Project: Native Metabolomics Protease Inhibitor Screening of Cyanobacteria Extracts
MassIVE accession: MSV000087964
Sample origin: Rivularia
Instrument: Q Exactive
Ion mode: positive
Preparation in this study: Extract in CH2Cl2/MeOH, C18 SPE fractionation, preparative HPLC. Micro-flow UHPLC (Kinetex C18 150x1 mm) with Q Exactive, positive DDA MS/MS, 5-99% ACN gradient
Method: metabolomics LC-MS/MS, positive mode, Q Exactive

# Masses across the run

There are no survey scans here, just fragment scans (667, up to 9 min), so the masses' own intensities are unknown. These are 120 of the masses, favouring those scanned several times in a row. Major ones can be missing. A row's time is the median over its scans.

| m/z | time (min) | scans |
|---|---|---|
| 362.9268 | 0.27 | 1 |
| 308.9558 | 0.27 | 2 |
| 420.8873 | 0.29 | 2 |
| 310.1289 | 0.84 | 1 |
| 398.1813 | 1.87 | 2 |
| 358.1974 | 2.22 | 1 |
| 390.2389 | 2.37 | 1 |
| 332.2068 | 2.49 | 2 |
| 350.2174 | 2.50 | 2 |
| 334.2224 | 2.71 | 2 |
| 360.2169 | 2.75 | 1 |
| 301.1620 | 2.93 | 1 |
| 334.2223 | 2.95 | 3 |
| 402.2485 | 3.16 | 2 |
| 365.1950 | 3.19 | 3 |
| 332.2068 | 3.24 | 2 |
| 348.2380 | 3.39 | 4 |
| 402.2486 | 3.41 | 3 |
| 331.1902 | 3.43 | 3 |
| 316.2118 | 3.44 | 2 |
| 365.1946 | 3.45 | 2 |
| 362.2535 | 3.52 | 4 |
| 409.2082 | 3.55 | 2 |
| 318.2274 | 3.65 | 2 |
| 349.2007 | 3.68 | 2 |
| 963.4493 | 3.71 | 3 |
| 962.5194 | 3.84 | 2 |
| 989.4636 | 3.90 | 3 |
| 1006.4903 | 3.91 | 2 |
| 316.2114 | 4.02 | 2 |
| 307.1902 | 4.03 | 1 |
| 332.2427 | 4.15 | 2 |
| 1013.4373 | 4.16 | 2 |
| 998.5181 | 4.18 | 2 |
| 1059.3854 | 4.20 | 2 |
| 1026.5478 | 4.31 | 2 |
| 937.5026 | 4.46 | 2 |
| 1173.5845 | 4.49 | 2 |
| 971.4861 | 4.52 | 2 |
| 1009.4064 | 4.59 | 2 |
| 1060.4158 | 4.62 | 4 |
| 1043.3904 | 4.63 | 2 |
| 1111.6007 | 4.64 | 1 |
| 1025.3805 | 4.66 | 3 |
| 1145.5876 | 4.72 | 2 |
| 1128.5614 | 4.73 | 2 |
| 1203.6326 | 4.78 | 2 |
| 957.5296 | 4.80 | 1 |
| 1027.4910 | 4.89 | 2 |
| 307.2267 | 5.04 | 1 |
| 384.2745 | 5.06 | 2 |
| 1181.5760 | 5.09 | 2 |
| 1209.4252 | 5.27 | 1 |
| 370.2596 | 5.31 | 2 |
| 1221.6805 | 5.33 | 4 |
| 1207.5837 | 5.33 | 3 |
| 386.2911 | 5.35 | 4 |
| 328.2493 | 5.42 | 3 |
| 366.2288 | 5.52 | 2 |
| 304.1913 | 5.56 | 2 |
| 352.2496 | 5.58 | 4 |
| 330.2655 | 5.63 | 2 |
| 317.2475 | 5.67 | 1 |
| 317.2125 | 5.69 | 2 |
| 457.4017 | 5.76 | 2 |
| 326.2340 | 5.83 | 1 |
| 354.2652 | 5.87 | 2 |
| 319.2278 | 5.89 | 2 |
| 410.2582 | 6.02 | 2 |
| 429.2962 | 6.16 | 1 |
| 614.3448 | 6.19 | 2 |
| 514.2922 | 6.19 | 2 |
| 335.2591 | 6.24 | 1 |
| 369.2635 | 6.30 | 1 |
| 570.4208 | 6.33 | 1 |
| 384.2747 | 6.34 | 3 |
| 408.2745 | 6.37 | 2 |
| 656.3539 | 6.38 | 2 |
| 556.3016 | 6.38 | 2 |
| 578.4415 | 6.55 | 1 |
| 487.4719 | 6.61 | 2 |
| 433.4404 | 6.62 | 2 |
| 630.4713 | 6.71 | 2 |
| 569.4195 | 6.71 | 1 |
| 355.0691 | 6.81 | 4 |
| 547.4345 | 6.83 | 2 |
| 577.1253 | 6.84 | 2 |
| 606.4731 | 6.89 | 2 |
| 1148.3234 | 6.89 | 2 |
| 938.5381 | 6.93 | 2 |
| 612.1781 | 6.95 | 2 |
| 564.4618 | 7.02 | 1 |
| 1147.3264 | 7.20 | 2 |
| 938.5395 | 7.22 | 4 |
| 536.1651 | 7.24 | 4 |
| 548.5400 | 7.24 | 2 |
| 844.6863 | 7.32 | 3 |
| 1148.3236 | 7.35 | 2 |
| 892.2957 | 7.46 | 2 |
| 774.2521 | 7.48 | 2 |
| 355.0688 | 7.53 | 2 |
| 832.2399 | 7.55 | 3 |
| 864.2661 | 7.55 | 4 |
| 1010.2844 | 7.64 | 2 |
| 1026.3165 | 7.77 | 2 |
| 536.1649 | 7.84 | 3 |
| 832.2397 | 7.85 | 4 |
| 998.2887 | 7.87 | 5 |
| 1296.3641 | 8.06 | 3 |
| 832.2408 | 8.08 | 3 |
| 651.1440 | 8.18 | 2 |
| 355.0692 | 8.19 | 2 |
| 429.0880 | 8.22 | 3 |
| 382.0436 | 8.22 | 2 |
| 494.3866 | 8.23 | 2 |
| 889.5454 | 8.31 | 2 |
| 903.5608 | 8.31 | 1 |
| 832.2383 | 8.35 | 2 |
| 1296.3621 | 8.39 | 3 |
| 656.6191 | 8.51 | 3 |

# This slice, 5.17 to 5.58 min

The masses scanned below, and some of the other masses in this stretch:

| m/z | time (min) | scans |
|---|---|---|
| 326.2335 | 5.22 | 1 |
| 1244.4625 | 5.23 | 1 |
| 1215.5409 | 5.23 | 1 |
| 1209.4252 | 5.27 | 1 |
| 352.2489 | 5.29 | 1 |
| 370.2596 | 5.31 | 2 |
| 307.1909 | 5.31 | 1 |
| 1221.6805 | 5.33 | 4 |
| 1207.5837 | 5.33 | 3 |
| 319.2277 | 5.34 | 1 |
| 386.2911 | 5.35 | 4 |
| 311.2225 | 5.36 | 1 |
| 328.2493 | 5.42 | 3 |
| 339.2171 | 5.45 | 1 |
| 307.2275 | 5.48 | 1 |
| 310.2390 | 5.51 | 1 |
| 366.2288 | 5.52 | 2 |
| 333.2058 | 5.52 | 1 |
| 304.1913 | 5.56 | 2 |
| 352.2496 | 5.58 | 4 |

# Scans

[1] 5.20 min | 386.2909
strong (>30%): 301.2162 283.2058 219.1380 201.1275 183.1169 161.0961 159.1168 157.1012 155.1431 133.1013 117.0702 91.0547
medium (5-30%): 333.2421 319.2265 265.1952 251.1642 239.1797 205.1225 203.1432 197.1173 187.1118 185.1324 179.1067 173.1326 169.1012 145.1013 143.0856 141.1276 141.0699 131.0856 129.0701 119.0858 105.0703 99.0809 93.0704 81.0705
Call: Likely formula C21H36O5 ([M+NH4]+, ion C21H40NO5+). A better scan would help confirm this. Confidence 0.85.

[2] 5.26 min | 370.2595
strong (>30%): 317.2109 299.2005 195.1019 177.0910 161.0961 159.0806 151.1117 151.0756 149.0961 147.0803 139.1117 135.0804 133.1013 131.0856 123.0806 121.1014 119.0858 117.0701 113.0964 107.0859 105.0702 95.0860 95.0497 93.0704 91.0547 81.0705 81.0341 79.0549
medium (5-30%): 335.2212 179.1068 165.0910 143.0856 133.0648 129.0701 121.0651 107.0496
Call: The ion is C20H36NO5+. Confidence 0.99.

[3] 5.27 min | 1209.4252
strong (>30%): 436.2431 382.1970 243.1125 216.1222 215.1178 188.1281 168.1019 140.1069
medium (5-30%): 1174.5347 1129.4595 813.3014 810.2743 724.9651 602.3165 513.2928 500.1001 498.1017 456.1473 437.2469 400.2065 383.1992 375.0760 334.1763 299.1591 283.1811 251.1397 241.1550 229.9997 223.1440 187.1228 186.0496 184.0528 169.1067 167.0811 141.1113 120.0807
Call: Losses from the precursor: HPO3 to 1129.4595. Fragments with one fitting formula: 140.1069 C8H14NO+, 120.0807 C8H10N+.

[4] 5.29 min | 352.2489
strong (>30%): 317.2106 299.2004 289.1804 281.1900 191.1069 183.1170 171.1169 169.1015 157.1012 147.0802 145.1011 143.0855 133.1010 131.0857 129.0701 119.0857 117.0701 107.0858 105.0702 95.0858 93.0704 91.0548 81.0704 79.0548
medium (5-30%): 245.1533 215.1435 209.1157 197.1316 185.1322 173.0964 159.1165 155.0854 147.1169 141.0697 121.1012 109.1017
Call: Likely formula C20H30O4 ([M+NH4]+, ion C20H34NO4+). Confidence 0.87.

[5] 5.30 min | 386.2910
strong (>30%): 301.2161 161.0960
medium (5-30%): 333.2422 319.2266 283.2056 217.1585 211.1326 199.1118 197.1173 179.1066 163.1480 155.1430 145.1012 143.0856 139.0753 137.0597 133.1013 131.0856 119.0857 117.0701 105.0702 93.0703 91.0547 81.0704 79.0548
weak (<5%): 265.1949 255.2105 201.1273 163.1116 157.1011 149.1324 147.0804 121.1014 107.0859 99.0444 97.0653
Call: Likely formula C21H36O5 ([M+NH4]+, ion C21H40NO5+). Confidence 0.92.

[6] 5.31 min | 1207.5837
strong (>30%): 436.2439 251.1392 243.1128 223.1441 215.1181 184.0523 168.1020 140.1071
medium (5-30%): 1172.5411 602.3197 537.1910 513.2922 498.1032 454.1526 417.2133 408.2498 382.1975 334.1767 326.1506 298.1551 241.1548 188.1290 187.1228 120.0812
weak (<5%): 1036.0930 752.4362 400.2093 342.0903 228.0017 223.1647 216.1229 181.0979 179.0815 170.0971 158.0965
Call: Fragments with one fitting formula: 140.1071 C8H14NO+, 120.0812 C8H10N+.

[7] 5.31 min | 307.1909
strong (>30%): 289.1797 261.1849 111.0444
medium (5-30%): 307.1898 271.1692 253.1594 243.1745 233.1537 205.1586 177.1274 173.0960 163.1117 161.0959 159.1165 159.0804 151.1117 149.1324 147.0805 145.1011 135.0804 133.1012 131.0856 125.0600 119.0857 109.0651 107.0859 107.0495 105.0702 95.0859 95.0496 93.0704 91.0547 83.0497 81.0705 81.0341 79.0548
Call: Losses from the precursor: H2O to 289.1797, 2 H2O to 271.1692, CH2O2 to 261.1849, CH2O2 + H2O to 243.1745. A weak lead: FA 18:5;O2, C18H26O4, [M+H]+. Confidence 0.55.

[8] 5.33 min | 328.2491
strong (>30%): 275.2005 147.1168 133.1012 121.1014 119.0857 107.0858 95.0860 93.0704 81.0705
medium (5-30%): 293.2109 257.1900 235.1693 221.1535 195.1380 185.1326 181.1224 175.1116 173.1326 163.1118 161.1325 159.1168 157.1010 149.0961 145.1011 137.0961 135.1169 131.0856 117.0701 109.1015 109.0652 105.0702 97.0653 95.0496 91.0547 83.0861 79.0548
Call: Likely formula C18H30O4 ([M+NH4]+, ion C18H34NO4+). Confidence 0.97.

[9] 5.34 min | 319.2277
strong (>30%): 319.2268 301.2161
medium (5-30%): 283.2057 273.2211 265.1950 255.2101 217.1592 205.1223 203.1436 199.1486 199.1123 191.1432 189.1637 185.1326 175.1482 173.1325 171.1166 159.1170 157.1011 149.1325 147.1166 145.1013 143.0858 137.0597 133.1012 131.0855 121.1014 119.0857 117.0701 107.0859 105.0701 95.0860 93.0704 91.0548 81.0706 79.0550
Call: The ion is C20H31O3+. Confidence 1.00.

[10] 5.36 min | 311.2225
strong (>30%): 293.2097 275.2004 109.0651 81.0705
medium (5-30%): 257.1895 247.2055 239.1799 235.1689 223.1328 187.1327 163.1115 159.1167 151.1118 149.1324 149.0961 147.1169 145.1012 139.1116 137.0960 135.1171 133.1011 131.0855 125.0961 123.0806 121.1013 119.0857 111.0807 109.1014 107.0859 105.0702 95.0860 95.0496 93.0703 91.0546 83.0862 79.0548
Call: Appears at about the same time as scan 8, and the two masses fit one molecule, C18H30O4, as [M+NH4]+ there and [M+H]+ here. So this ion is probably C18H31O4+.

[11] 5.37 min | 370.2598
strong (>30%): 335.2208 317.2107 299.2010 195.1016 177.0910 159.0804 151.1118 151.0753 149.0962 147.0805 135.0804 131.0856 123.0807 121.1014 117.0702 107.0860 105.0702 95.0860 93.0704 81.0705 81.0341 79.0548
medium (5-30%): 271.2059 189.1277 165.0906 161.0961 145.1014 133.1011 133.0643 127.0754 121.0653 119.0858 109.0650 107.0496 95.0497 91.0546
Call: Likely formula C20H32O5 ([M+NH4]+, ion C20H36NO5+). Confidence 0.91.

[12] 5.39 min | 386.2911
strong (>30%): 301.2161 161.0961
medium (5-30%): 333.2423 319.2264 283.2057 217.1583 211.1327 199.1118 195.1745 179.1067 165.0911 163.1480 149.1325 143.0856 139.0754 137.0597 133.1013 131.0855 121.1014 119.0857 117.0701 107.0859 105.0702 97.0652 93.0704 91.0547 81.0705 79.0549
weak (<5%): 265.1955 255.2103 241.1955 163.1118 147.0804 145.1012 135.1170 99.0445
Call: Likely formula C21H36O5 ([M+NH4]+, ion C21H40NO5+). Confidence 0.94.

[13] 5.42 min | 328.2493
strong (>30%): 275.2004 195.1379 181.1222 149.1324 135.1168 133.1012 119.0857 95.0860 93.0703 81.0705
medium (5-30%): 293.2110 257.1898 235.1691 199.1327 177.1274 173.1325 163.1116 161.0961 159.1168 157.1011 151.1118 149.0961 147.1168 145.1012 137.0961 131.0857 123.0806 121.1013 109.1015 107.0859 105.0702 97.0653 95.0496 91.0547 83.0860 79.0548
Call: Likely formula C18H30O4 ([M+NH4]+, ion C18H34NO4+). Confidence 0.95.

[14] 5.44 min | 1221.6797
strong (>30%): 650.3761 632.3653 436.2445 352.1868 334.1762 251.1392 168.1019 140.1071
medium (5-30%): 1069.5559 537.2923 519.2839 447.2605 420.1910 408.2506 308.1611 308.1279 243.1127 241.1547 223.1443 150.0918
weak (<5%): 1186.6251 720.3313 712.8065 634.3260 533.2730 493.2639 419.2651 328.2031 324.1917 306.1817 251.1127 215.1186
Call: Fragments with one fitting formula: 150.0918 C9H12NO+, 140.1071 C8H14NO+.

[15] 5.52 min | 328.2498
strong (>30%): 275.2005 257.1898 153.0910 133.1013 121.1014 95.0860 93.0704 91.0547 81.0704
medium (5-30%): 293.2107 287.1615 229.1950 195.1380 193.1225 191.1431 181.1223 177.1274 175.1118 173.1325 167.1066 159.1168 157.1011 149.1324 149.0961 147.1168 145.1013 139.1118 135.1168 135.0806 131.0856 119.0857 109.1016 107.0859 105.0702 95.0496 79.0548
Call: Likely formula C18H30O4 ([M+NH4]+, ion C18H34NO4+). A better scan would help confirm this. Confidence 0.79.

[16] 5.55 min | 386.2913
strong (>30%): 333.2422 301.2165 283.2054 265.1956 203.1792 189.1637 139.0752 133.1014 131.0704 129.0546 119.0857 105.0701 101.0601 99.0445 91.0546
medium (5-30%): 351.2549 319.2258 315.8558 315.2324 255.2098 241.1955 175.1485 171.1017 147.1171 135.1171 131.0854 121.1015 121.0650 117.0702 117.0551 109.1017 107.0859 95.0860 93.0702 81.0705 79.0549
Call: Likely formula C21H36O5 ([M+NH4]+, ion C21H40NO5+). Confidence 0.90.

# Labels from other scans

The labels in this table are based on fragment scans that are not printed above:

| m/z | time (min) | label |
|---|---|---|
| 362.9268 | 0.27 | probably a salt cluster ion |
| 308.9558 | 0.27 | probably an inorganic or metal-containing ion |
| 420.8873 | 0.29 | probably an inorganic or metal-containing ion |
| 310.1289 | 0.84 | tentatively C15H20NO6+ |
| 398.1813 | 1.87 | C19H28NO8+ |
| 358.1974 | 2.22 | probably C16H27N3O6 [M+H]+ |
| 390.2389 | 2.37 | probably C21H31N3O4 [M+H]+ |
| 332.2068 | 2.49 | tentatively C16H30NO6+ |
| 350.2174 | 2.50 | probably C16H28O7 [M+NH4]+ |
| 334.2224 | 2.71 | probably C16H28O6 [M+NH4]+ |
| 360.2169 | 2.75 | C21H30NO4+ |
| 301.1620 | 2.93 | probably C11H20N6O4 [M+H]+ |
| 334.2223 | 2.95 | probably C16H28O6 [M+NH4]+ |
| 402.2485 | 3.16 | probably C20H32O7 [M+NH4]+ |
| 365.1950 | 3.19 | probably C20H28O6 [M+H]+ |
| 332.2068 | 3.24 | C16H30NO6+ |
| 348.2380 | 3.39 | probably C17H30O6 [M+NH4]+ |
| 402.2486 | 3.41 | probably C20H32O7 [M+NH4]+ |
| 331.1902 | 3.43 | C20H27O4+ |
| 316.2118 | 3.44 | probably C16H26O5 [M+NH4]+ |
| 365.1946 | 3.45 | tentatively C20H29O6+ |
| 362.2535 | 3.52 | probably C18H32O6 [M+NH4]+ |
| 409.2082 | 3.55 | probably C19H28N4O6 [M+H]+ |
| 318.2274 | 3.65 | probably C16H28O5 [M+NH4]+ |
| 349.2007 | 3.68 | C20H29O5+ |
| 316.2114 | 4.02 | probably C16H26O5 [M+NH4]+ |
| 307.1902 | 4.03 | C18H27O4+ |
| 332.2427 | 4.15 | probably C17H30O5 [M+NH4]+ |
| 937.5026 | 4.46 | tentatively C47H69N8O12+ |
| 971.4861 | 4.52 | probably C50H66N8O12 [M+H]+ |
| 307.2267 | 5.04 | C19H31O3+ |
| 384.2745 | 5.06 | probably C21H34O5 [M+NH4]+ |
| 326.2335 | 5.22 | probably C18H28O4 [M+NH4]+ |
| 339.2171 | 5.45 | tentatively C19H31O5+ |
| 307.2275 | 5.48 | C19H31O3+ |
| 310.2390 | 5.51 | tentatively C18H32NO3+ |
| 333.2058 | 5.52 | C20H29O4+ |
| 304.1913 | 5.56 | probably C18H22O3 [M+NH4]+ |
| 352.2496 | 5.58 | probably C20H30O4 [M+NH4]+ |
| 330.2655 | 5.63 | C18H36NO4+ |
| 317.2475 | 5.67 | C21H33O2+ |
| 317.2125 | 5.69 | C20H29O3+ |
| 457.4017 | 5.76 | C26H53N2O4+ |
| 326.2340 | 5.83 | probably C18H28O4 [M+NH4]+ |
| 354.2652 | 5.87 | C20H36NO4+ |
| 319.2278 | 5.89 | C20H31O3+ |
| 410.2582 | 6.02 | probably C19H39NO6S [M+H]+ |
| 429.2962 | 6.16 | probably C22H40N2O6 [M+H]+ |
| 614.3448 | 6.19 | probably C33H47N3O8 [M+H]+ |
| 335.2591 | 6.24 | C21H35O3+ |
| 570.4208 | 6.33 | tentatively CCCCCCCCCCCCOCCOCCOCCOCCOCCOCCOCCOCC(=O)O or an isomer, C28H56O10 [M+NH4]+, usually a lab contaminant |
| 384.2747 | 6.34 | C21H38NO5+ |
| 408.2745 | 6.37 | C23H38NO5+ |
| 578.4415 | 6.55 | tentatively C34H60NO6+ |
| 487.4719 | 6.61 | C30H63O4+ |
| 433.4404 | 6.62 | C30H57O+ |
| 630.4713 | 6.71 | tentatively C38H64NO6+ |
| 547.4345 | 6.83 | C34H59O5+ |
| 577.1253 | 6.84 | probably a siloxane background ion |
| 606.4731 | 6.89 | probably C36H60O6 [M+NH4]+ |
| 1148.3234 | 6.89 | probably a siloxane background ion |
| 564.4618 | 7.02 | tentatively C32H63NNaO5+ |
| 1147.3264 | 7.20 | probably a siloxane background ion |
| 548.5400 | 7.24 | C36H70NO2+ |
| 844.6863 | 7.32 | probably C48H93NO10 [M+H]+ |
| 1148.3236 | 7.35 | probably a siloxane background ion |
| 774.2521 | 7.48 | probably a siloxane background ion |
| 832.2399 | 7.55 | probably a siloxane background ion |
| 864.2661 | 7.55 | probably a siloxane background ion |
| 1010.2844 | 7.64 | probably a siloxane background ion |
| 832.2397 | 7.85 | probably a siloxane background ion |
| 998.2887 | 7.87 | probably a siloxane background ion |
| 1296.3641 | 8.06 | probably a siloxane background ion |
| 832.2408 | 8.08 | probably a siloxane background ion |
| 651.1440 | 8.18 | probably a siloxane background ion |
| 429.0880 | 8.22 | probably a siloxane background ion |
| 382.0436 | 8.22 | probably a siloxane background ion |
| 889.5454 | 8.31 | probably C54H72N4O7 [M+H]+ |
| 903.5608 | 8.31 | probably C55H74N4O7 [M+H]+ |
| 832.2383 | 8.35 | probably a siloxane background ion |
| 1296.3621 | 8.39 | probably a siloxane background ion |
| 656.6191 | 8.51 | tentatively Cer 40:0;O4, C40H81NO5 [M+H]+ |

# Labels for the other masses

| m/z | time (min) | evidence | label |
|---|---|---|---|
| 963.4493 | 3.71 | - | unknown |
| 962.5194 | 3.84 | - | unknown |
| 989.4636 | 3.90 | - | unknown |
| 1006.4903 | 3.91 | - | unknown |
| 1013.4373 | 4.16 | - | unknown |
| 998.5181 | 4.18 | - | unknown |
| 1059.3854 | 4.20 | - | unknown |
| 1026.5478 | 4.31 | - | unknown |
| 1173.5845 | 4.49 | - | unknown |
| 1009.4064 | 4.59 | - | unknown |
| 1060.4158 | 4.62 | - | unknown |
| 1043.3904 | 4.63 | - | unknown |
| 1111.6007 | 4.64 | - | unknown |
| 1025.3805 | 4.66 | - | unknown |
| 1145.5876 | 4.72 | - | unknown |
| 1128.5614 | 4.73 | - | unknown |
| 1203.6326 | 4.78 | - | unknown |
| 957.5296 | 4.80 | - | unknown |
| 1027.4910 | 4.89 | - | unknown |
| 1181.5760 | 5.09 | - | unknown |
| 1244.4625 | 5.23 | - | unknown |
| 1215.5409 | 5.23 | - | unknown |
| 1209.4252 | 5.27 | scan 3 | unknown |
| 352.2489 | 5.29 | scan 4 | probably C20H30O4 [M+NH4]+ |
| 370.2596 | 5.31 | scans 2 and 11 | probably C20H32O5 [M+NH4]+ |
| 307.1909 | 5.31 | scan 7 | tentatively FA 18:5;O2, C18H26O4 [M+H]+ |
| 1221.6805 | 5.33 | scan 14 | unknown |
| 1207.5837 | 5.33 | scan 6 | unknown |
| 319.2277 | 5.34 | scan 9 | C20H31O3+ |
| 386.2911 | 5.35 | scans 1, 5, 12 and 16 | probably C21H36O5 [M+NH4]+ |
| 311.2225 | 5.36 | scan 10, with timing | probably [M+H]+ of the molecule that gives 328.2493 (C18H30O4) |
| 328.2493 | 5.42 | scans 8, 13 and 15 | probably C18H30O4 [M+NH4]+ |
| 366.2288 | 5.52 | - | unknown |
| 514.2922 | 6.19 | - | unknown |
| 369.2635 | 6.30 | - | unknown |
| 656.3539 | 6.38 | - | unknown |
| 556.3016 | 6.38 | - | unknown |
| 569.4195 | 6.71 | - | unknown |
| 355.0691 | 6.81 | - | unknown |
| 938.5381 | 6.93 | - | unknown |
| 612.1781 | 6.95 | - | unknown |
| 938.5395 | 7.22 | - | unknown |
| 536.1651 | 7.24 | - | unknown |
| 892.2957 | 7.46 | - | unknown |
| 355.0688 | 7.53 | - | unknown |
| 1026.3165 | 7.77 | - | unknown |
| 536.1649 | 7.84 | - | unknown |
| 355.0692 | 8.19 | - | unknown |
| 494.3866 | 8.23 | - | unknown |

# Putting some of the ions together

- At 5.42 min, 2 masses probably come from one molecule, C18H30O4: 328.2493 [M+NH4]+ and 311.2225 [M+H]+.